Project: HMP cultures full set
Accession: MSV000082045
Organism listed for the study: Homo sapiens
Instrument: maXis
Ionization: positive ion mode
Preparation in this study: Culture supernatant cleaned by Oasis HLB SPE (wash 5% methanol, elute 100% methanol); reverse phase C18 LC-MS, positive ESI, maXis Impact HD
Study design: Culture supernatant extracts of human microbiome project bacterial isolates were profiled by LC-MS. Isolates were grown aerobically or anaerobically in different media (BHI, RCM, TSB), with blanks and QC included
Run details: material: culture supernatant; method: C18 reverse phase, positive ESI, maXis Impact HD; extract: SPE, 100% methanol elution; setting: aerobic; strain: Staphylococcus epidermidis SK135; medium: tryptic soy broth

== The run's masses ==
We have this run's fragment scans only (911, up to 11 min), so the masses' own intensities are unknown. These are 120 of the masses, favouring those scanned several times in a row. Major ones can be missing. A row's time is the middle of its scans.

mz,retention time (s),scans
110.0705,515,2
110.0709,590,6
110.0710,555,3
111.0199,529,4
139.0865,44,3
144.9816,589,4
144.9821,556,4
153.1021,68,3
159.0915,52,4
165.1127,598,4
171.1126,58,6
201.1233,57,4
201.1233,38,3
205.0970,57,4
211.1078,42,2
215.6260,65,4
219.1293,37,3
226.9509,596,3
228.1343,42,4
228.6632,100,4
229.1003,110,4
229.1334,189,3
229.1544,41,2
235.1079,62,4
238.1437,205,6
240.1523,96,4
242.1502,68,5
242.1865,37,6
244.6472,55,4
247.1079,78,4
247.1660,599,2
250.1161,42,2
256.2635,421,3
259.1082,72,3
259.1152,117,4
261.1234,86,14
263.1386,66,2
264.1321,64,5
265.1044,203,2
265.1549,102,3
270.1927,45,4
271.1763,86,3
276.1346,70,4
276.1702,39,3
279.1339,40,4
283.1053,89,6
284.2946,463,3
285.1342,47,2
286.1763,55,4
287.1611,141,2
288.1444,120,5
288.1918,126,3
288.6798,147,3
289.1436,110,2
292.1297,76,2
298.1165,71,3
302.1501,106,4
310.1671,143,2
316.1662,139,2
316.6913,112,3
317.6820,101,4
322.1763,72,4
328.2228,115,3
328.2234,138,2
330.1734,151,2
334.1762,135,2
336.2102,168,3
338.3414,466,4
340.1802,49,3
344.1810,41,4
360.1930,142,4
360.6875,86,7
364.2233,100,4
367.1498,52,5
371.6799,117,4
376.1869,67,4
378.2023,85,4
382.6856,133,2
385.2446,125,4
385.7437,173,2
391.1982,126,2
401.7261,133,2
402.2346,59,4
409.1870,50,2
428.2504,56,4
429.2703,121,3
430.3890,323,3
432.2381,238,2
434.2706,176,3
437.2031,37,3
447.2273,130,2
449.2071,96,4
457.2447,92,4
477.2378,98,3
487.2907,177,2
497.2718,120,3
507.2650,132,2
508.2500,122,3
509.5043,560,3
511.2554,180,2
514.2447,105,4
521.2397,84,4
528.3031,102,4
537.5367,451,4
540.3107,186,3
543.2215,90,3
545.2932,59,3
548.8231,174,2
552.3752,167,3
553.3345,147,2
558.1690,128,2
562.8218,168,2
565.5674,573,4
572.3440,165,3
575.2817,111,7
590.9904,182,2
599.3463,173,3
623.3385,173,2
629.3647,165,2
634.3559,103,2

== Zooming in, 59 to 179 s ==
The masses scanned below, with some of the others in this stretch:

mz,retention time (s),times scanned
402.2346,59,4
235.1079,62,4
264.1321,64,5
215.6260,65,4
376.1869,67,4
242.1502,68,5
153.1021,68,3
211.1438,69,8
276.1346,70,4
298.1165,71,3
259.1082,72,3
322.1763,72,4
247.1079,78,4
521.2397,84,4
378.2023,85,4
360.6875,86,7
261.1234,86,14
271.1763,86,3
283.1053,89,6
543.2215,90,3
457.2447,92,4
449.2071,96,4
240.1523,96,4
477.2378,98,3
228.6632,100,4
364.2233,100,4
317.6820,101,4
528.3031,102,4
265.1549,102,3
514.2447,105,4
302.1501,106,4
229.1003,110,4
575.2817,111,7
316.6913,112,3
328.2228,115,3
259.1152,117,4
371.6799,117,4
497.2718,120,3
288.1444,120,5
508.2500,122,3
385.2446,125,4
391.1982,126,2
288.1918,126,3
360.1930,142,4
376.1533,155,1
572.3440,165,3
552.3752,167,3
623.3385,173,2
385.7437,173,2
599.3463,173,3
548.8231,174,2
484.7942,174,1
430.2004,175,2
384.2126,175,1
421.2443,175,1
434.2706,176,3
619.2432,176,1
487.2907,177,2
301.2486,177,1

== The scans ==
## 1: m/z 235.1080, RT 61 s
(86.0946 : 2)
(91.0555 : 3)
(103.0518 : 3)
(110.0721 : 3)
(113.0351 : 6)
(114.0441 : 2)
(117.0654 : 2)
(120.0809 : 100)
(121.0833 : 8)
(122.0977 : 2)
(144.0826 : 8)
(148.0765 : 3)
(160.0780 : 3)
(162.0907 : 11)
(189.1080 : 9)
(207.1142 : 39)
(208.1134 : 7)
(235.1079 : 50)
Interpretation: Tentatively CYCLO(-PHE-SER), O=C1NC(Cc2ccccc2)C(=O)NC1CO or a related isomer (C12H14N2O3, [M+H]+). Class: Carboxylic acids and derivatives. A better scan would help confirm this.
Peak assignments: 113.0351 C4H5N2O2+ loss of C8H10O; 120.0809 C8H10N+ loss of C4H5NO3; 162.0907 C10H12NO+ loss of C2H3NO2; 235.1079 C12H15N2O3+ (precursor)

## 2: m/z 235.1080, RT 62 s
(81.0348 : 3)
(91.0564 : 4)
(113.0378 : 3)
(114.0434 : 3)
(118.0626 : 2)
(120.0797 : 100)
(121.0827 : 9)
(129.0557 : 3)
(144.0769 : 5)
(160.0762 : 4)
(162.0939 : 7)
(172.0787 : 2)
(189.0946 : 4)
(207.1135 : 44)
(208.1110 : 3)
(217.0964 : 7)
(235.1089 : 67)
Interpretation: Tentatively CYCLO(-PHE-SER), O=C1NC(Cc2ccccc2)C(=O)NC1CO or a related isomer (C12H14N2O3, [M+H]+). A better scan would help confirm this.
Peak assignments: 120.0797 C8H10N+ loss of C4H5NO3; 160.0762 C10H10NO+ loss of C2H5NO2; 207.1135 C11H15N2O2+ loss of CO; 217.0964 C12H13N2O2+ loss of H2O; 235.1089 C12H15N2O3+ (precursor)

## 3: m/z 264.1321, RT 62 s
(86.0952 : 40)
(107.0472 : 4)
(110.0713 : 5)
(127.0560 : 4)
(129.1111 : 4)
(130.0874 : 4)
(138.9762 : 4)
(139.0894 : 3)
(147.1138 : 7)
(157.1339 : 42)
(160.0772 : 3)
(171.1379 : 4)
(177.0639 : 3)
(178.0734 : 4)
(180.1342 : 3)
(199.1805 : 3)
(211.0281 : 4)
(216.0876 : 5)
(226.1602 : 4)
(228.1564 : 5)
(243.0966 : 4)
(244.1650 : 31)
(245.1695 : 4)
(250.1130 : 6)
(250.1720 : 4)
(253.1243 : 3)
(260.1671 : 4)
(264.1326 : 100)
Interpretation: Ion C11H19N3NaO3+, likely [M+Na]+ of C11H19N3O3; structure open. Another ion of the same compound would help confirm this.
Peak assignments: 86.0952 C5H12N+ loss of C6H7N2NaO3; 107.0472 C5H8NaO+ loss of C6H11N3O2; 110.0713 C5H8N3+ loss of C6H11NaO3; 157.1339 C8H17N2O+ loss of C3H2NNaO2; 171.1379 C10H19O2+ loss of CN3NaO; 177.0639 C7H10N2NaO2+ loss of C4H9NO; 264.1326 C11H19N3NaO3+ (precursor)

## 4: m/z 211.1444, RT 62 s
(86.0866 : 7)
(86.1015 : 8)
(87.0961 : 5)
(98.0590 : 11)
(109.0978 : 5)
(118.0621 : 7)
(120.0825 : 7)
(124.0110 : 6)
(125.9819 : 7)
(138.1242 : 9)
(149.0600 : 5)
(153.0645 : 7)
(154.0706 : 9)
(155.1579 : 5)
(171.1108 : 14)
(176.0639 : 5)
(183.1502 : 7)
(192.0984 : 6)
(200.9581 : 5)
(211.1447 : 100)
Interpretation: The ion is C11H19N2O2+.

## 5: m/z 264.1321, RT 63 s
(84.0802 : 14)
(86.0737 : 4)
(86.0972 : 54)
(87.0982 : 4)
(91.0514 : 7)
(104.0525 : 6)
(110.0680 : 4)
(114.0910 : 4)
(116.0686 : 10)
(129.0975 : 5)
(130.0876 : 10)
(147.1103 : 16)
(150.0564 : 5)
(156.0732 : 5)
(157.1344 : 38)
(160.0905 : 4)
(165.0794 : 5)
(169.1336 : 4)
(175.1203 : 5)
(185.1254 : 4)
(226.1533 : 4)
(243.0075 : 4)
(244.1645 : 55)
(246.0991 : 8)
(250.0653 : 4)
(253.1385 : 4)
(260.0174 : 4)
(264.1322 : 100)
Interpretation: The ion is C11H19N3NaO3+. Another ion of the same compound would help confirm this.

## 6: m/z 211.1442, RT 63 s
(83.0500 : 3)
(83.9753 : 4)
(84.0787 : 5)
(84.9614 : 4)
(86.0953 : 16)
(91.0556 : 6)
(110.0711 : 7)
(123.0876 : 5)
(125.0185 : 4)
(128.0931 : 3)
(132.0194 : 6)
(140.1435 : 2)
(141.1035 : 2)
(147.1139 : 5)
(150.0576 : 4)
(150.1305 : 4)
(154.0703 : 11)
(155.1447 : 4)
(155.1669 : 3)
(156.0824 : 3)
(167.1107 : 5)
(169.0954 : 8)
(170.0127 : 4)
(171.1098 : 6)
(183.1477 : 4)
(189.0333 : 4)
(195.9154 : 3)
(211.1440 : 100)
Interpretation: The ion is C11H19N2O2+. May be an in-source fragment.

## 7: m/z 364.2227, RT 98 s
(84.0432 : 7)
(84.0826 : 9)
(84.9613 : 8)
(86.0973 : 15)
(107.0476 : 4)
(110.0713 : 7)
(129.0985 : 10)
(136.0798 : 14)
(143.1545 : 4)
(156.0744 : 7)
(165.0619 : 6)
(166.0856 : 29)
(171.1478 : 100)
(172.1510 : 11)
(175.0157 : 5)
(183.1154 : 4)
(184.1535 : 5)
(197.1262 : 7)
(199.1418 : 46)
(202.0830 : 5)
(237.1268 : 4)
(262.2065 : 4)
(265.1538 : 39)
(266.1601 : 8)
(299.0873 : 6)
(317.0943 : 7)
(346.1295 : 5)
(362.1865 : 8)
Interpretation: Ion C19H30N3O4+, likely [M+H]+ of C19H29N3O4; structure open.
Peak assignments: 84.0432 C4H6NO+; 86.0973 C5H12N+; 110.0713 C5H8N3+; 143.1545 C8H19N2+; 166.0856 C9H12NO2+ loss of C10H18N2O2; 171.1478 C9H19N2O+ loss of C10H11NO3; 183.1154 C14H15+ loss of C5H15N3O4; 202.0830 C7H12N3O4+ loss of C12H18; 237.1268 C17H17O+; 265.1538 C14H21N2O3+ loss of C5H9NO
Possible structures for C19H29N3O4 [M+H]+ (probability): 20% Val-Val-Phe, CC(C)C(N)C(=O)NC(C(=O)NC(Cc1ccccc1)C(=O)O)C(C)C; 80% none of these

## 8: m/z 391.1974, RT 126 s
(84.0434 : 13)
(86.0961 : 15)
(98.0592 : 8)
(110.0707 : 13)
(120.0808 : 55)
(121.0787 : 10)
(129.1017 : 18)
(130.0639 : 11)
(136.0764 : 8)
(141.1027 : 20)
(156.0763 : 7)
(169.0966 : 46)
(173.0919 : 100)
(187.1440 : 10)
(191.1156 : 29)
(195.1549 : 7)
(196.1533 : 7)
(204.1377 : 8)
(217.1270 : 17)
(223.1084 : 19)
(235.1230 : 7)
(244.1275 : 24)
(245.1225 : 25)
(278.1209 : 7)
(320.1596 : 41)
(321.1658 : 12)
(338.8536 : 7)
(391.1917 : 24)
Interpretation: Ion formula probably C19H27N4O5+.
Peak assignments: 84.0434 C4H6NO+; 86.0961 C5H12N+; 98.0592 C5H8NO+; 110.0707 C5H8N3+; 120.0808 C8H10N+; 129.1017 C6H13N2O+; 130.0639 C9H8N+; 136.0764 C8H10NO+; 141.1027 C7H13N2O+; 156.0763 C6H10N3O2+; 169.0966 C8H13N2O2+; 173.0919 C7H13N2O3+; 187.1440 C9H19N2O2+; 204.1377 C13H18NO+ loss of C6H9N3O4; 223.1084 C11H15N2O3+ loss of C8H12N2O2; 235.1230 C16H15N2+; 244.1275 C10H18N3O4+ loss of C9H9NO; 245.1225 C9H17N4O4+ loss of C10H10O; 320.1596 C16H22N3O4+ loss of C3H5NO
Possible structures for C19H26N4O5 [M+H]+ (probability): 12% NC(Cc1ccccc1)C(=O)N1CCC(C(=O)NCC(=O)NCC(=O)O)CC1; 4% CC(NC(=O)C1CCCN1C(=O)C(N)Cc1ccccc1)C(=O)NCC(=O)O (in silico); 84% none of these

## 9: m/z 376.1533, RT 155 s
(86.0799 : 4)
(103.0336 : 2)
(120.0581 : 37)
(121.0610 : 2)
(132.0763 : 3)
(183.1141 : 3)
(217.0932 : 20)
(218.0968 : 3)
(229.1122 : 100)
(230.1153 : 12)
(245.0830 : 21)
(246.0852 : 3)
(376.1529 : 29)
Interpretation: Ranked ion formulas (unconfirmed): C15H26N3O6S+ 0.11.

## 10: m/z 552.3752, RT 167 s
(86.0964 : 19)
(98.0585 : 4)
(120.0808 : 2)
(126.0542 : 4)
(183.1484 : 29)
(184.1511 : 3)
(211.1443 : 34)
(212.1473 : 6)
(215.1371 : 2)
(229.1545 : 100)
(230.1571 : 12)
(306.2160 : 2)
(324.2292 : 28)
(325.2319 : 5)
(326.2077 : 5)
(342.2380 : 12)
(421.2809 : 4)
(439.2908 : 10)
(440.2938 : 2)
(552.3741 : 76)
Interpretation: Ion C28H50N5O6+, likely [M+H]+ of C28H49N5O6; structure open. Class: Carboxylic acids and derivatives.
Peak assignments: 86.0964 C5H12N+; 183.1484 C10H19N2O+; 211.1443 C11H19N2O2+; 229.1545 C11H21N2O3+; 326.2077 C16H28N3O4+; 342.2380 C17H32N3O4+; 552.3741 C28H50N5O6+ (precursor)
Possible structures for C28H49N5O6 [M+H]+ (probability): 33% CC(C)CC(N)C(=O)N1CCCC1C(=O)NC(CC(C)C)C(=O)N1CCCC1C(=O)NC(CC(C)C)C(=O)O; 10% CCC(C)C(N)C(=O)N1CCCC1C(=O)NC(C(=O)N1CCCC1C(=O)NC(C(=O)O)C(C)CC)C(C)CC (in silico); 57% none of these

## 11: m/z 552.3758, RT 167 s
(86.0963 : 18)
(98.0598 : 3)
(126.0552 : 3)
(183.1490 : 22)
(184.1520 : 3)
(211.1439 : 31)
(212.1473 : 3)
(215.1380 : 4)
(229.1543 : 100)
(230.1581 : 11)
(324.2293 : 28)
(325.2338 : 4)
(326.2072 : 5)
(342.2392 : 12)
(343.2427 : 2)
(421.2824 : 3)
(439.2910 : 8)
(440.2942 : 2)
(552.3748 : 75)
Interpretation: Ion C28H50N5O6+, likely [M+H]+ of C28H49N5O6; structure open.
Peak assignments: 86.0963 C5H12N+; 183.1490 C10H19N2O+; 211.1439 C11H19N2O2+; 215.1380 C10H19N2O3+; 229.1543 C11H21N2O3+; 326.2072 C16H28N3O4+; 552.3748 C28H50N5O6+ (precursor)
Possible structures for C28H49N5O6 [M+H]+ (probability): 33% CC(C)CC(N)C(=O)N1CCCC1C(=O)NC(CC(C)C)C(=O)N1CCCC1C(=O)NC(CC(C)C)C(=O)O; 10% CCC(C)C(N)C(=O)N1CCCC1C(=O)NC(C(=O)N1CCCC1C(=O)NC(C(=O)O)C(C)CC)C(C)CC (in silico); 57% none of these

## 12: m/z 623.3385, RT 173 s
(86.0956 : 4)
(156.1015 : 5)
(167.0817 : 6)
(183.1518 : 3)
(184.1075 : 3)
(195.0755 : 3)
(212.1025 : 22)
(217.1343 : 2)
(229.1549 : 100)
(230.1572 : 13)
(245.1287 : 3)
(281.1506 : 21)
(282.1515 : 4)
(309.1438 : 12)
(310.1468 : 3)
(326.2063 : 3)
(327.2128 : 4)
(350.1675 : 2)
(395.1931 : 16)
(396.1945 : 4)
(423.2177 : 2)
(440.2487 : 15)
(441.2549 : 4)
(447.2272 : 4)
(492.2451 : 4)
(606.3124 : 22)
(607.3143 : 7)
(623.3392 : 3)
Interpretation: Ion C29H47N6O9+, likely [M+H]+ of C29H46N6O9; structure open.
Peak assignments: 86.0956 C5H12N+; 156.1015 C8H14NO2+; 167.0817 C8H11N2O2+; 212.1025 C9H14N3O3+; 229.1549 C11H21N2O3+; 395.1931 C18H27N4O6+; 440.2487 C20H34N5O6+ loss of C9H13NO3; 606.3124 C29H44N5O9+ loss of NH3; 623.3392 C29H47N6O9+ (precursor)

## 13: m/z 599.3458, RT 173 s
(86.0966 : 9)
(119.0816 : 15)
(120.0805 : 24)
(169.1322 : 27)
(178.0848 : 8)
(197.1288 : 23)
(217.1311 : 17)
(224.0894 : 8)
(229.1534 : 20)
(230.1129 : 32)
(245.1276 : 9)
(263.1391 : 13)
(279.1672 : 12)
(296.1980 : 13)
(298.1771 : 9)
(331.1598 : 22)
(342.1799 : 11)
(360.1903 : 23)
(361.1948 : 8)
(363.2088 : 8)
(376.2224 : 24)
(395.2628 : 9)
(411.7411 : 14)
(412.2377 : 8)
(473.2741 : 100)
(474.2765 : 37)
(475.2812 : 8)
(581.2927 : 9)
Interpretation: Small ions: 120.0805 C8H10N+, 86.0966 C5H12N+.

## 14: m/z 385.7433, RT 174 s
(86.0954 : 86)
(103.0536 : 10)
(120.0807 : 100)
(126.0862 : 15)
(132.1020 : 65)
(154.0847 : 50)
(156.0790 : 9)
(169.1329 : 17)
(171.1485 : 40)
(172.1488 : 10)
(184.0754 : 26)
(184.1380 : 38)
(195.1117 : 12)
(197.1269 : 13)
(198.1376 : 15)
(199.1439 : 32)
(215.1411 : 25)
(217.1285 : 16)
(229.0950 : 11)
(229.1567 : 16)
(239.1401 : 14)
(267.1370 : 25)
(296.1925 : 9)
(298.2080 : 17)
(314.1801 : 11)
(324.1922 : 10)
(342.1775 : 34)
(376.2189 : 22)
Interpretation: Small ions: 120.0807 C8H10N+, 103.0536 C8H7+, 86.0954 C5H12N+.

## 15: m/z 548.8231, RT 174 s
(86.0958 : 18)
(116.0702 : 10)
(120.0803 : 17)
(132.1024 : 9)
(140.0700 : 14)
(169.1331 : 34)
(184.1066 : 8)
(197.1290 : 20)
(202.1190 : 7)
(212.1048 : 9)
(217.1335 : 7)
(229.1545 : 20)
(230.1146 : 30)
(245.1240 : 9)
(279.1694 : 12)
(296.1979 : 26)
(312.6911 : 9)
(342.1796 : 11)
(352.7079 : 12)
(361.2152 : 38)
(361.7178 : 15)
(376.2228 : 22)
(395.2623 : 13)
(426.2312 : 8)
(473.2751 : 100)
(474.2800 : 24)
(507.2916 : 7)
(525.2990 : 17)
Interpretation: Small ions: 132.1024 C6H14NO2+, 120.0803 C8H10N+, 116.0702 C5H10NO2+, 86.0958 C5H12N+.

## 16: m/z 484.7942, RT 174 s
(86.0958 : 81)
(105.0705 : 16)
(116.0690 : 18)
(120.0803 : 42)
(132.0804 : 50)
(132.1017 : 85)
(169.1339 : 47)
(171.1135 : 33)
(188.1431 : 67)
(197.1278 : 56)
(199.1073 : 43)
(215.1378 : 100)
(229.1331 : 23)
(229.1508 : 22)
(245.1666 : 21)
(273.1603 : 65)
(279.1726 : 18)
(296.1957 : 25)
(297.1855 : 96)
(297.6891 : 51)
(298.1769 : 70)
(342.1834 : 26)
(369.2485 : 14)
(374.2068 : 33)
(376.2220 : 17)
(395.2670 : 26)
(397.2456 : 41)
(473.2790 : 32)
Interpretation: Small ions: 169.1339 C9H17N2O+, 132.0804 C9H10N+, 120.0803 C8H10N+, 116.0690 C5H10NO2+, 105.0705 C8H9+, 86.0958 C5H12N+.

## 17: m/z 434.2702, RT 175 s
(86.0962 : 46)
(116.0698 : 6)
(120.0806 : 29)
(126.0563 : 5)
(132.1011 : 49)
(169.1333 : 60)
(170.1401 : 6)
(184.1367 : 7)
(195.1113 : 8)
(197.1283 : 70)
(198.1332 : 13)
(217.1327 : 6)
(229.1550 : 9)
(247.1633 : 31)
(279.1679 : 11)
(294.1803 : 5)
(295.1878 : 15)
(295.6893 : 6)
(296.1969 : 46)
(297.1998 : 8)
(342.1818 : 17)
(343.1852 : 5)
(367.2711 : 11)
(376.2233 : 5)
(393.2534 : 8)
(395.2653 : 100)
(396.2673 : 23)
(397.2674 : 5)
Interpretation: Small ions: 120.0806 C8H10N+, 116.0698 C5H10NO2+, 86.0962 C5H12N+.

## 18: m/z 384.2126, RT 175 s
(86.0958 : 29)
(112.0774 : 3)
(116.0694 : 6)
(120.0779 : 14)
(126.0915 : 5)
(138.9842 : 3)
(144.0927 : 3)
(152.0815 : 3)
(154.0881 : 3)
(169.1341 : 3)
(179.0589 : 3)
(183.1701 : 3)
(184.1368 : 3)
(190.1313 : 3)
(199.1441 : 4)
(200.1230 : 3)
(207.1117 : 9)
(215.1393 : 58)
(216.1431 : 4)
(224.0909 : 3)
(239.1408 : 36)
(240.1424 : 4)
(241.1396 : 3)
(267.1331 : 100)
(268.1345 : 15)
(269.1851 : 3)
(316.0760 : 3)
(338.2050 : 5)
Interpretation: Ion formula probably C18H30N3O6+. A better scan would help confirm this.
Peak assignments: 86.0958 C5H12N+; 116.0694 C5H10NO2+; 126.0915 C7H12NO+; 199.1441 C10H19N2O2+ loss of C8H11NO4; 207.1117 C11H15N2O2+ loss of C7H15NO4; 215.1393 C10H19N2O3+ loss of C8H11NO3; 267.1331 C13H19N2O4+ loss of C5H11NO2; 338.2050 C17H28N3O4+ loss of CH2O2

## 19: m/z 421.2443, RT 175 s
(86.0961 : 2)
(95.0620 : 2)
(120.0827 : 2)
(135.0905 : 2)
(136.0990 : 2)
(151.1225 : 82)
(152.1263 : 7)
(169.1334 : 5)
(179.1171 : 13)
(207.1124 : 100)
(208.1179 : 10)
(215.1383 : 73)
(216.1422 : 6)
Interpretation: Ion C21H33N4O5+, likely [M+H]+ of C21H32N4O5; structure open.
Peak assignments: 151.1225 C9H15N2+; 169.1334 C9H17N2O+; 179.1171 C10H15N2O+; 207.1124 C11H15N2O2+; 215.1383 C10H19N2O3+

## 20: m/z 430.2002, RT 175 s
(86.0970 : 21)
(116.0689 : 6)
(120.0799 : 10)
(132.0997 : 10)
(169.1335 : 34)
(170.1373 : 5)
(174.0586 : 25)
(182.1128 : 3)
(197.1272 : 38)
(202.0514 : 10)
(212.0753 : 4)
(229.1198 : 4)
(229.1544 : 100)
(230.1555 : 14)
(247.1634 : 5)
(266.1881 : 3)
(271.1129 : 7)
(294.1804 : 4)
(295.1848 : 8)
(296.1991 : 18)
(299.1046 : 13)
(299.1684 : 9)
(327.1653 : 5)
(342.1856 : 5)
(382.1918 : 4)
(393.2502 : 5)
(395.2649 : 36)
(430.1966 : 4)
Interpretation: Ion C19H32N3O6S+, likely [M+H]+ of C19H31N3O6S; structure open. A better scan would help confirm this.
Peak assignments: 86.0970 C5H12N+; 120.0799 C8H10N+; 169.1335 C9H17N2O+; 174.0586 C7H12NO2S+; 197.1272 C10H17N2O2+; 202.0514 C8H12NO3S+; 229.1544 C11H21N2O3+; 247.1634 C11H23N2O4+ loss of C8H9NO2S; 271.1129 C17H19OS+; 294.1804 C15H24N3O3+ loss of C4H8O3S; 299.1046 C13H19N2O4S+ loss of C6H13NO2; 299.1684 C16H27O3S+ loss of C3H5N3O3; 342.1856 C16H28N3O3S+ loss of C3H4O3; 430.1966 C19H32N3O6S+ (precursor)

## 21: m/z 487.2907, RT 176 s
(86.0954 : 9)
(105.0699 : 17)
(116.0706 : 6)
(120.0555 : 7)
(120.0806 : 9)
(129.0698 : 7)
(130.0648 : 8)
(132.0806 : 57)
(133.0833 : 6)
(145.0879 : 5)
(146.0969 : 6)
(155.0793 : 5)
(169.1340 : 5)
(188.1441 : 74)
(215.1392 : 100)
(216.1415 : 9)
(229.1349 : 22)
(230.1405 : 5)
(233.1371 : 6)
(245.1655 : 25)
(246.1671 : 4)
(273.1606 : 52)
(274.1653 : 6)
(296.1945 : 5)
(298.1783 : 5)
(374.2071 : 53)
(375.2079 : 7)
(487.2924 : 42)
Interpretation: Ion C26H39N4O5+, likely [M+H]+ of C26H38N4O5; structure open.
Peak assignments: 86.0954 C5H12N+; 105.0699 C8H9+; 116.0706 C5H10NO2+; 120.0555 C6H6N3+; 120.0806 C8H10N+; 129.0698 C10H9+; 130.0648 C9H8N+; 132.0806 C9H10N+; 146.0969 C10H12N+; 169.1340 C9H17N2O+; 188.1441 C13H18N+; 215.1392 C10H19N2O3+; 233.1371 C11H21O5+; 245.1655 C15H21N2O+; 273.1606 C16H21N2O2+; 296.1945 C15H26N3O3+ loss of C11H13NO2; 298.1783 C19H24NO2+ loss of C7H15N3O3; 374.2071 C20H28N3O4+ loss of C6H11NO; 487.2924 C26H39N4O5+ (precursor)

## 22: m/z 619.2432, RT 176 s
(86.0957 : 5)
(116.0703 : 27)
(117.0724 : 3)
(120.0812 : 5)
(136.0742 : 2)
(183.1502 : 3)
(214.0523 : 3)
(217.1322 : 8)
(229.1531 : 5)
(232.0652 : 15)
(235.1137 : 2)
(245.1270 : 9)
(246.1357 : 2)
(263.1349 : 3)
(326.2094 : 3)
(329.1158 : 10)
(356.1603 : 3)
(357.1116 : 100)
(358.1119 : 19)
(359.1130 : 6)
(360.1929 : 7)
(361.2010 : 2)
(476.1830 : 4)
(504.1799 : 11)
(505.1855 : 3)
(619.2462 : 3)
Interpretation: Ion formula probably C29H39N4O9S+.
Peak assignments: 86.0957 C5H12N+; 116.0703 C5H10NO2+; 120.0812 C8H10N+; 217.1322 C13H17N2O+; 229.1531 C11H21N2O3+; 232.0652 C5H14NO9+; 245.1270 C14H17N2O2+; 357.1116 C15H21N2O6S+; 504.1799 C24H30N3O7S+ loss of C5H9NO2; 619.2462 C29H39N4O9S+ (precursor)

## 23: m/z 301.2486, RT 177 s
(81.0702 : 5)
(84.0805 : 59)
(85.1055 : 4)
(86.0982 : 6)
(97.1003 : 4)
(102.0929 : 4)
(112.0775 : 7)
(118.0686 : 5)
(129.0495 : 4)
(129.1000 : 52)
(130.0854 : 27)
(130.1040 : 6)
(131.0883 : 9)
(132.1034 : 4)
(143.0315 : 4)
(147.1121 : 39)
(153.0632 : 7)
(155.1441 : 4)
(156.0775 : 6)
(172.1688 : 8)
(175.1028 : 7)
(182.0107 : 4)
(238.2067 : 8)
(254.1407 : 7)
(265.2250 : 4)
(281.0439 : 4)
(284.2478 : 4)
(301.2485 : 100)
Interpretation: Tentatively Lys-C10:0, CCCCCCCCCC(=O)NC(CCCCN)C(=O)O or a related isomer (C16H32N2O3, [M+H]+).
Peak assignments: 81.0702 C6H9+; 84.0805 C5H10N+; 97.1003 C7H13+; 130.0854 C6H12NO2+ loss of C10H21NO; 147.1121 C6H15N2O2+ loss of C10H18O; 172.1688 C10H22NO+ loss of C6H11NO2; 265.2250 C16H29N2O+ loss of 2 H2O; 301.2485 C16H33N2O3+ (precursor)
Possible structures for C16H32N2O3 [M+H]+ (probability): 21% Lys-C10:0, CCCCCCCCCC(=O)NC(CCCCN)C(=O)O; 6% C10:0 N-Acyl Lysine, CCCCCCCCCC(=O)NCCCCC(N)C(=O)O; 73% none of these

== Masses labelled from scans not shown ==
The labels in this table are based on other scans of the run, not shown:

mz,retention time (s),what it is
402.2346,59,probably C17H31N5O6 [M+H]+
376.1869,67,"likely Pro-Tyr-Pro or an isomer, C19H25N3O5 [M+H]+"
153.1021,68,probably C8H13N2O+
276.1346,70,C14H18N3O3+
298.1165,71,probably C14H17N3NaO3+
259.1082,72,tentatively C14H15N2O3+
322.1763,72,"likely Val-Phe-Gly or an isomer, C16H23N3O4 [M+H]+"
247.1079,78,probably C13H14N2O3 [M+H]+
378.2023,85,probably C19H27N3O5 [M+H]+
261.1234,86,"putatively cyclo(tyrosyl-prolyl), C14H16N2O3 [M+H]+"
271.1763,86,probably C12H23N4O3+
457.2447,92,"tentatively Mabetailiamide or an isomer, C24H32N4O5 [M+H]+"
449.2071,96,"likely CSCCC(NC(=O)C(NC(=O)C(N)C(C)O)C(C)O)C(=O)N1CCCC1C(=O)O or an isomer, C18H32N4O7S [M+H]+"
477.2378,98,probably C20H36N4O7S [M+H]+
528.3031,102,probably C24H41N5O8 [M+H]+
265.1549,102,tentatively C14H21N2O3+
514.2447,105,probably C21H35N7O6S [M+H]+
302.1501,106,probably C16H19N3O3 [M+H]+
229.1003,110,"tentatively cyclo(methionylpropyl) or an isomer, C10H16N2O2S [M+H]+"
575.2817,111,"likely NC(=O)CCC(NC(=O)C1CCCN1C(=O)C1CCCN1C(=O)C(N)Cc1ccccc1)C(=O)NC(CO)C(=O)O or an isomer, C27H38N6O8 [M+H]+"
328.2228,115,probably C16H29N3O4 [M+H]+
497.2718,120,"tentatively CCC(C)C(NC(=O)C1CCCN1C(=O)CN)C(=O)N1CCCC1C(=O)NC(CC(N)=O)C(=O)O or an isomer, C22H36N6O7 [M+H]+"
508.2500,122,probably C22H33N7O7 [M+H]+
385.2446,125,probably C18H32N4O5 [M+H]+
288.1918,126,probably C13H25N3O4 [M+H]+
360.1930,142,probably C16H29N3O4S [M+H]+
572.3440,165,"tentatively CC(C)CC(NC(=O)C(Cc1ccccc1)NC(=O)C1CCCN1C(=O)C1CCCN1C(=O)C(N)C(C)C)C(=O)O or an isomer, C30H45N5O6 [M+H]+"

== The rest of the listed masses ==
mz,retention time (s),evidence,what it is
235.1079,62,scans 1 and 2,"tentatively CYCLO(-PHE-SER) or an isomer, C12H14N2O3 [M+H]+"
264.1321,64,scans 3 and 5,probably C11H19N3O3 [M+Na]+
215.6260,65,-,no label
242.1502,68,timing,probably [M+H]+ of the molecule that gives 264.1321 (C11H19N3O3)
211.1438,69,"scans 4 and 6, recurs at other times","probably C11H19N2O2+ (perhaps background, or a peak's tail)"
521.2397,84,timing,probably [2M+H]+ of the molecule that gives 261.1234 (putatively cyclo(tyrosyl-prolyl))
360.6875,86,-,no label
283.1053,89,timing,probably [M+Na]+ of the molecule that gives 261.1234 (putatively cyclo(tyrosyl-prolyl))
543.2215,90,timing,probably [2M+Na]+ of the molecule that gives 261.1234 (putatively cyclo(tyrosyl-prolyl))
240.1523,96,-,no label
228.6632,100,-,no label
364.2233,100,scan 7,probably C19H29N3O4 [M+H]+
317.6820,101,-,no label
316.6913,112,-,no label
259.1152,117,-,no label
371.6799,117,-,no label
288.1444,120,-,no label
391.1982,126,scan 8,tentatively C19H27N4O5+
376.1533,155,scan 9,no label
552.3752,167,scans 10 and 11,probably C28H49N5O6 [M+H]+
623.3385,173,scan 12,probably C29H46N6O9 [M+H]+
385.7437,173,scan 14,no label
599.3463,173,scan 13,no label
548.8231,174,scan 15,no label
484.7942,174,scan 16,no label
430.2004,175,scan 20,probably C19H31N3O6S [M+H]+
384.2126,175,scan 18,tentatively C18H30N3O6+
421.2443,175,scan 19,probably C21H32N4O5 [M+H]+
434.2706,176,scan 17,no label
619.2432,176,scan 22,tentatively C29H39N4O9S+
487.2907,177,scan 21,probably C26H38N4O5 [M+H]+
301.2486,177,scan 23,"tentatively Lys-C10:0 or an isomer, C16H32N2O3 [M+H]+"

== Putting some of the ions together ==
- At 64 s, 2 masses probably come from one molecule, C11H19N3O3: 264.1321 [M+Na]+ and 242.1502 [M+H]+.
- At 86 s, 4 masses probably come from one molecule, putatively cyclo(tyrosyl-prolyl) (C14H16N2O3): 261.1234 [M+H]+, 283.1053 [M+Na]+, 521.2397 [2M+H]+ and 543.2215 [2M+Na]+.